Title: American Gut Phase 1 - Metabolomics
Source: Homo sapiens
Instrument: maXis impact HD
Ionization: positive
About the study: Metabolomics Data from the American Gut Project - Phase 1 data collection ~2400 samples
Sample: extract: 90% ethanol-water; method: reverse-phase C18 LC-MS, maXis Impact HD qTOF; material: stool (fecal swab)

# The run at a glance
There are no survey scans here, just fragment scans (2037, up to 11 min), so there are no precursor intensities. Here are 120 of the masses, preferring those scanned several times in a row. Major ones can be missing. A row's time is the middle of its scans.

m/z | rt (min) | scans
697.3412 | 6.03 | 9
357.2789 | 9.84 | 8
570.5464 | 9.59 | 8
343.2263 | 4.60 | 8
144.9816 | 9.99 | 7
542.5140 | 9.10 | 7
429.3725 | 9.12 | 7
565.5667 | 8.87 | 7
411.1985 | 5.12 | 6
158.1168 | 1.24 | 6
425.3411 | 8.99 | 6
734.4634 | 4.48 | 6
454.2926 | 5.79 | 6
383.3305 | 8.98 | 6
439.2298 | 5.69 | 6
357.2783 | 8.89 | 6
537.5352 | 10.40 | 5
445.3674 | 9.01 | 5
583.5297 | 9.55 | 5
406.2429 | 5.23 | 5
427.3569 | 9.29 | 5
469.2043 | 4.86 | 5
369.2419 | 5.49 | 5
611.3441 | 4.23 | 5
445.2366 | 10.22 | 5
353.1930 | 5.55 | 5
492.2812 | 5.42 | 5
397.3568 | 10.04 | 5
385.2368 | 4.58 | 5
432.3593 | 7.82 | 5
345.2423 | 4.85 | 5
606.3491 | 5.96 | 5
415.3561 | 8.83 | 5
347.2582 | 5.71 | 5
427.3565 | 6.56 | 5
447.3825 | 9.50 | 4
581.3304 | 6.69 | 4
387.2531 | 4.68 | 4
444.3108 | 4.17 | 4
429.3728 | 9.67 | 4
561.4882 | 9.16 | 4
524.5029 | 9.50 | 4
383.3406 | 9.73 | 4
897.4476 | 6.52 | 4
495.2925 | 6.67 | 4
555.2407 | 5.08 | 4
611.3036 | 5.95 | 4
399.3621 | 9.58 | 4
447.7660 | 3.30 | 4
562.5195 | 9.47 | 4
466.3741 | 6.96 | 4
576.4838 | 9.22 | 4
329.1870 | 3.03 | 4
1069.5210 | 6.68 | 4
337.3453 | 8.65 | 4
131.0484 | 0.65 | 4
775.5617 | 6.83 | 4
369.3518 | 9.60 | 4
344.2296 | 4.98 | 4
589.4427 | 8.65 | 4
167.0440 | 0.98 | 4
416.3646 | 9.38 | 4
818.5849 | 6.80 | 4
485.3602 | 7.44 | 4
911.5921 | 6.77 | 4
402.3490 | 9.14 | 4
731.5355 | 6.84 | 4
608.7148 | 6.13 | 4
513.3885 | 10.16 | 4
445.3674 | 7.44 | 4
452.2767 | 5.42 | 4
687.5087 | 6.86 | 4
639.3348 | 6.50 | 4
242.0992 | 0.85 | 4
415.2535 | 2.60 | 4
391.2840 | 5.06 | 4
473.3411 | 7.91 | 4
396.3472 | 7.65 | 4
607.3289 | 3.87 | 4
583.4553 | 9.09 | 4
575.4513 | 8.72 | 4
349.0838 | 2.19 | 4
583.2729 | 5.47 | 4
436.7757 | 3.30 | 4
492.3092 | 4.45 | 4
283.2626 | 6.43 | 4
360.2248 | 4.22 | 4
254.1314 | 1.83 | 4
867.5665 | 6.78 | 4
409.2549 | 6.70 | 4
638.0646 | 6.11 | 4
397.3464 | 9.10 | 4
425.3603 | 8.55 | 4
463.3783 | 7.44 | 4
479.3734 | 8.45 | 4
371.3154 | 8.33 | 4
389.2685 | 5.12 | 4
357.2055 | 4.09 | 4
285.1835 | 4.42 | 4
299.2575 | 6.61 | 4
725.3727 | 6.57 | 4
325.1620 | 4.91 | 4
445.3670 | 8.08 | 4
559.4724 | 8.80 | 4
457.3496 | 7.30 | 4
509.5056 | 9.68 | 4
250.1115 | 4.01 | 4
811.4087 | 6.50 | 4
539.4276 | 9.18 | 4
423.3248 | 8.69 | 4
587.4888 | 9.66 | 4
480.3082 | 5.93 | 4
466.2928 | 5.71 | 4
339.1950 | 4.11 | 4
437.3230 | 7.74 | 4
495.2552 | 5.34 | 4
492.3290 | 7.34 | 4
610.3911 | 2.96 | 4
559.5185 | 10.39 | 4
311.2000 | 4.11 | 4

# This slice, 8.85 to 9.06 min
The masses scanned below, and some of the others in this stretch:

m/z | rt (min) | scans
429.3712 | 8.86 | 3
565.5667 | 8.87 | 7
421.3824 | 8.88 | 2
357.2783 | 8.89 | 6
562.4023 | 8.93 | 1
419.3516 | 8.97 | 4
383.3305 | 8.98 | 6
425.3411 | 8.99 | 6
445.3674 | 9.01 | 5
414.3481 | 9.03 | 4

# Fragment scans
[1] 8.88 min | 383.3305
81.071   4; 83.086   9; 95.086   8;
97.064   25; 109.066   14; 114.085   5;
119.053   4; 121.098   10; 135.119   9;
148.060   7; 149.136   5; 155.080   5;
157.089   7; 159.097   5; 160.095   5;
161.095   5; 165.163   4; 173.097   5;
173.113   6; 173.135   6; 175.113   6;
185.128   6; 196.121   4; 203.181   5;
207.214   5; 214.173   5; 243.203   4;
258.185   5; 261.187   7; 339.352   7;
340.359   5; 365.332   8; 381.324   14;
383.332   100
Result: Best ion formula, uncertain: C27H43O+. A better scan would help confirm this.

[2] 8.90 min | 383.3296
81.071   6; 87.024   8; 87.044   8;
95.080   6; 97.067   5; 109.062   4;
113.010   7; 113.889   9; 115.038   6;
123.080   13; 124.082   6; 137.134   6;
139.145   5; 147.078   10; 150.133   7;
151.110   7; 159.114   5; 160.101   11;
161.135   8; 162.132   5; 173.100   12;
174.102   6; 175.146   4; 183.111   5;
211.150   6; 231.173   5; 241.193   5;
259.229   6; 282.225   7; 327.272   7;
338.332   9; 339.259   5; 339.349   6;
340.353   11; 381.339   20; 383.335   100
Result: By mass alone: 123.080 C8H11O+, 115.038 C5H7O3+, 87.044 C4H7O2+. Formula: undetermined. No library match.

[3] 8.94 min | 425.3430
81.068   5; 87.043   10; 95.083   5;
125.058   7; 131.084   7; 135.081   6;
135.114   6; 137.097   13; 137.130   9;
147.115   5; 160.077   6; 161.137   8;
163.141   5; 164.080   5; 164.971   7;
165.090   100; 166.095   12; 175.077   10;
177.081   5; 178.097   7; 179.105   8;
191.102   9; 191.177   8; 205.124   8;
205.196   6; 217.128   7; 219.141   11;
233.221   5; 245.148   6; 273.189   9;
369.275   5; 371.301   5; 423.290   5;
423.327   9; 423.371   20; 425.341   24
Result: Likely formula C29H44O2 ([M+H]+, ion C29H45O2+).
Fragment ions:
425.341 C29H45O2+ (precursor)
369.275 C25H37O2+ (C4H8 lost)
179.105 C11H15O2+
165.090 C10H13O2+
147.115 C11H15+
135.081 C9H11O+
87.043 C4H7O2+
Possible structures for C29H44O2 [M+H]+ (probability):
alpha-Tocotrienol, CC(C)=CCCC(C)=CCCC(C)=CCCC1(C)CCc2c(C)c(O)c(C)c(C)c2O1 0.46
C=C(C)CCCC(C)=CCCC(C)=CCCC1(C)CCc2c(C)c(O)c(C)c(C)c2O1 0.09
CC(=CCCC(C)=CCCC1(C)CCc2c(C)c(O)c(C)c(C)c2O1)CC=CC(C)C 0.04
CC(C=CC=C(C)CCCC(C)C)=CCCC1(C)CCc2c(C)c(O)c(C)c(C)c2O1 0.04
other 0.37

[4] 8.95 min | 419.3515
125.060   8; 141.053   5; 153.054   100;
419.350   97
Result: Likely formula C27H46O3 ([M+H]+, ion C27H47O3+). A better scan would help confirm this.
Fragment ions:
419.350 C27H47O3+ (precursor)
153.054 C8H9O3+
125.060 C7H9O2+

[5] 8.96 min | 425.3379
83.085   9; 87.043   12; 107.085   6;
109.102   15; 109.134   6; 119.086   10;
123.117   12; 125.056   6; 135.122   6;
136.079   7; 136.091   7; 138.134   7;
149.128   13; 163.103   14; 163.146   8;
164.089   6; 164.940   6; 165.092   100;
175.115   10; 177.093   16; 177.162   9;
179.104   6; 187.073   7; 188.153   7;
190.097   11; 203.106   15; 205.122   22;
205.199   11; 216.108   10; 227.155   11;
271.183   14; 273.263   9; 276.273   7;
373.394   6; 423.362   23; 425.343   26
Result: By mass alone: 119.086 C9H11+, 109.102 C8H13+, 107.085 C8H11+, 83.085 C6H11+. Formula: undetermined. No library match.

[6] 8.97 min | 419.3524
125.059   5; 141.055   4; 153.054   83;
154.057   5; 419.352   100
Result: Likely formula C27H46O3 ([M+H]+, ion C27H47O3+).
Fragment ions:
419.352 C27H47O3+ (precursor)
153.054 C8H9O3+
141.055 C7H9O3+
125.059 C7H9O2+
Possible structures for C27H46O3 [M+H]+ (probability):
CCCCCCCCCCCCCCCCCCCCC1=CC(=O)C=C(OC)C1=O (in silico) 0.08
COc1c(O)cc(O)cc1CCC(C)CCCC(C)CCCC(C)CCC=C(C)C 0.04
other 0.88

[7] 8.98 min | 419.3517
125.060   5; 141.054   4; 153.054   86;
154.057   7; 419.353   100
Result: Likely formula C27H46O3 ([M+H]+, ion C27H47O3+).
Fragment ions:
419.353 C27H47O3+ (precursor)
153.054 C8H9O3+
141.054 C7H9O3+
125.060 C7H9O2+
Possible structures for C27H46O3 [M+H]+ (probability):
CCCCCCCCCCCCCCCCCCCCC1=CC(=O)C=C(OC)C1=O (in silico) 0.08
COc1c(O)cc(O)cc1CCC(C)CCCC(C)CCCC(C)CCC=C(C)C 0.04
other 0.88

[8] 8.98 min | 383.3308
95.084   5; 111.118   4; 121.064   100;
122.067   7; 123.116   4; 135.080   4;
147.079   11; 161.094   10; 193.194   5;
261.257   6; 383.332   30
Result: Composition C27H43O+; not identified further.
Fragment ions:
383.332 C27H43O+ (precursor)
261.257 C19H33+ (C8H10O lost)
193.194 C14H25+ (C13H18O lost)
161.094 C11H13O+
147.079 C10H11O+
135.080 C9H11O+
123.116 C9H15+
121.064 C8H9O+
95.084 C7H11+

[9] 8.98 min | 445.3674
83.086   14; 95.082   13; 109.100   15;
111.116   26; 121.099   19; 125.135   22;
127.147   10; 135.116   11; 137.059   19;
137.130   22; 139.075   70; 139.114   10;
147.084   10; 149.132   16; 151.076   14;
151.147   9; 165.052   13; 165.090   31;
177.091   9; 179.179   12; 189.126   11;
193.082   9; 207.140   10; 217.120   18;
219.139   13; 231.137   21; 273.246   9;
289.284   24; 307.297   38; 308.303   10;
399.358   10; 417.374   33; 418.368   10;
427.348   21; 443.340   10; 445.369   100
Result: By mass alone: 151.147 C11H19+, 149.132 C11H17+, 135.116 C10H15+, 111.116 C8H15+, 109.100 C8H13+. Formula: undetermined. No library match.

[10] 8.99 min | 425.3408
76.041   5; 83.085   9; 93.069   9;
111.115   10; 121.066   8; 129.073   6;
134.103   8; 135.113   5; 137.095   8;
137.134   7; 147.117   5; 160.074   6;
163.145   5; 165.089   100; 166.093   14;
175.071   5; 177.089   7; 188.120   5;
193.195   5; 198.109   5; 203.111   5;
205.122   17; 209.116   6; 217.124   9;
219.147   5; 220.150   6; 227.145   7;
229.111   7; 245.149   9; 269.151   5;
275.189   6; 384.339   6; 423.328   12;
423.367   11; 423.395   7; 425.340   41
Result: Likely formula C29H44O2 ([M+H]+, ion C29H45O2+). Some main peaks are unassigned, so the spectrum may be mixed.

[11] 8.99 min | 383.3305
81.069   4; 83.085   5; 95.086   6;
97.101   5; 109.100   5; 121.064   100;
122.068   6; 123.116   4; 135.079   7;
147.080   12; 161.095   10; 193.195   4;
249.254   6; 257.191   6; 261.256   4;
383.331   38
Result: Composition C27H43O+; not identified further.
Fragment ions:
383.331 C27H43O+ (precursor)
261.256 C19H33+ (C8H10O lost)
193.195 C14H25+ (C13H18O lost)
161.095 C11H13O+
147.080 C10H11O+
135.079 C9H11O+
123.116 C9H15+
121.064 C8H9O+
109.100 C8H13+
97.101 C7H13+
95.086 C7H11+
83.085 C6H11+
81.069 C6H9+

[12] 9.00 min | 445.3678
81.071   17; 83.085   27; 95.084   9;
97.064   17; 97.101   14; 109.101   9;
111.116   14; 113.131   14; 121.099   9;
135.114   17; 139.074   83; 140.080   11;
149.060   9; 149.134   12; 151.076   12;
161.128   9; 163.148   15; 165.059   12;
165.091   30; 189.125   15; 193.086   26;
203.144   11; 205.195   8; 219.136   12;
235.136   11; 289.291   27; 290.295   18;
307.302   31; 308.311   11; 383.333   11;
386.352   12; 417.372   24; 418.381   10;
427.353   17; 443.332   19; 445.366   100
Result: Composition C29H49O3+; not identified further.
Fragment ions:
445.366 C29H49O3+ (precursor)
427.353 C29H47O2+ (H2O lost)
417.372 C28H49O2+ (CO lost)
386.352 C27H46O+•
219.136 C14H19O2+
205.195 C15H25+
189.125 C13H17O+
165.091 C10H13O2+
163.148 C12H19+
151.076 C9H11O2+
139.074 C8H11O2+
111.116 C8H15+
109.101 C8H13+
97.101 C7H13+
97.064 C6H9O+
95.084 C7H11+
83.085 C6H11+

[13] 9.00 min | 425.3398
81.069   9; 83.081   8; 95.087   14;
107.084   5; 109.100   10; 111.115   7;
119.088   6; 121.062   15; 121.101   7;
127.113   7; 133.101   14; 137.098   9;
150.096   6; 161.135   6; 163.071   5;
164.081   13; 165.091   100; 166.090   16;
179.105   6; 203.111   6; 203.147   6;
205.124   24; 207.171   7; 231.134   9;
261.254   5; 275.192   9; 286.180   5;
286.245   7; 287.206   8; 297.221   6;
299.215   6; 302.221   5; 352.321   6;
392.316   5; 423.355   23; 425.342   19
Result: Likely formula C29H44O2 ([M+H]+, ion C29H45O2+). Likely class: Prenol lipids.
Fragment ions:
425.342 C29H45O2+ (precursor)
297.221 C21H29O+ (C8H16O lost)
179.105 C11H15O2+
165.091 C10H13O2+
133.101 C10H13+
121.101 C9H13+
109.100 C8H13+
81.069 C6H9+
Possible structures for C29H44O2 [M+H]+ (probability):
alpha-Tocotrienol, CC(C)=CCCC(C)=CCCC(C)=CCCC1(C)CCc2c(C)c(O)c(C)c(C)c2O1 0.46
C=C(C)CCCC(C)=CCCC(C)=CCCC1(C)CCc2c(C)c(O)c(C)c(C)c2O1 0.12
CC(=CCCC(C)=CCCC1(C)CCc2c(C)c(O)c(C)c(C)c2O1)CC=CC(C)C 0.05
CC(C=CC=C(C)CCCC(C)C)=CCCC1(C)CCc2c(C)c(O)c(C)c(C)c2O1 0.04
other 0.33

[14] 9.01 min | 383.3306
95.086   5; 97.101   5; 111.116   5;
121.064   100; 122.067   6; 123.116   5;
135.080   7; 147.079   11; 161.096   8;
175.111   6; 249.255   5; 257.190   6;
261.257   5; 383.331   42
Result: Composition C27H43O+; not identified further.
Fragment ions:
383.331 C27H43O+ (precursor)
261.257 C19H33+ (C8H10O lost)
257.190 C18H25O+ (C9H18 lost)
249.255 C18H33+ (C9H10O lost)
175.111 C12H15O+
161.096 C11H13O+
147.079 C10H11O+
135.080 C9H11O+
123.116 C9H15+
121.064 C8H9O+
111.116 C8H15+
97.101 C7H13+
95.086 C7H11+

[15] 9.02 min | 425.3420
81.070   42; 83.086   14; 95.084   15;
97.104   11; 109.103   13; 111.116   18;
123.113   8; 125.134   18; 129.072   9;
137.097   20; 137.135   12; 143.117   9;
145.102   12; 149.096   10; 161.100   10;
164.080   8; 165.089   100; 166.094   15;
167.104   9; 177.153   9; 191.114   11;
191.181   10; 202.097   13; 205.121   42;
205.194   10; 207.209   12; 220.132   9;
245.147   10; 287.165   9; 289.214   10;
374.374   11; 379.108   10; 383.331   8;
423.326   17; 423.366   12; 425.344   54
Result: By mass alone: 149.096 C10H13O+, 111.116 C8H15+, 95.084 C7H11+, 83.086 C6H11+, 81.070 C6H9+. Formula: undetermined. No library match.

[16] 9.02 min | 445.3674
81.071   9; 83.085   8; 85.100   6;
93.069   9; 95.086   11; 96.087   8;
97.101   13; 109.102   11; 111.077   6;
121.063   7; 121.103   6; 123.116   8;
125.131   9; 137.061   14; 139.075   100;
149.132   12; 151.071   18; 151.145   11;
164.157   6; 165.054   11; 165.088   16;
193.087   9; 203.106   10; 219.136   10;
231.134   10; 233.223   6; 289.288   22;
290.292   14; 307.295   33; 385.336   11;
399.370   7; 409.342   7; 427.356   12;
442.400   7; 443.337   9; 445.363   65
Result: Best ion formula, uncertain: C29H49O3+.
Fragment ions:
445.363 C29H49O3+ (precursor)
427.356 C29H47O2+ (H2O lost)
409.342 C29H45O+ (2 H2O lost)
289.288 C21H37+ (C8H12O3 lost)
219.136 C14H19O2+
203.106 C13H15O2+
165.054 C9H9O3+
149.132 C11H17+
139.075 C8H11O2+
125.131 C9H17+
123.116 C9H15+
109.102 C8H13+
97.101 C7H13+
95.086 C7H11+
93.069 C7H9+
85.100 C6H13+
83.085 C6H11+

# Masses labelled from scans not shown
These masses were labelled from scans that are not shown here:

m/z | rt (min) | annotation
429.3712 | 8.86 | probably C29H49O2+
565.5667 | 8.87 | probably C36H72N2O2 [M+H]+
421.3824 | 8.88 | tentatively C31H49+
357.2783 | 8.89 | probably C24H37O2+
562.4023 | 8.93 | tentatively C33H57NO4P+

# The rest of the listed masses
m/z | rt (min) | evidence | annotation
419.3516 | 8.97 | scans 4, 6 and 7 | probably C27H46O3 [M+H]+
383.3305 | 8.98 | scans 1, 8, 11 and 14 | tentatively C27H43O+
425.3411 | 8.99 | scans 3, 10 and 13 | probably C29H44O2 [M+H]+
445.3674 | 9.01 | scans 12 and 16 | C29H49O3+
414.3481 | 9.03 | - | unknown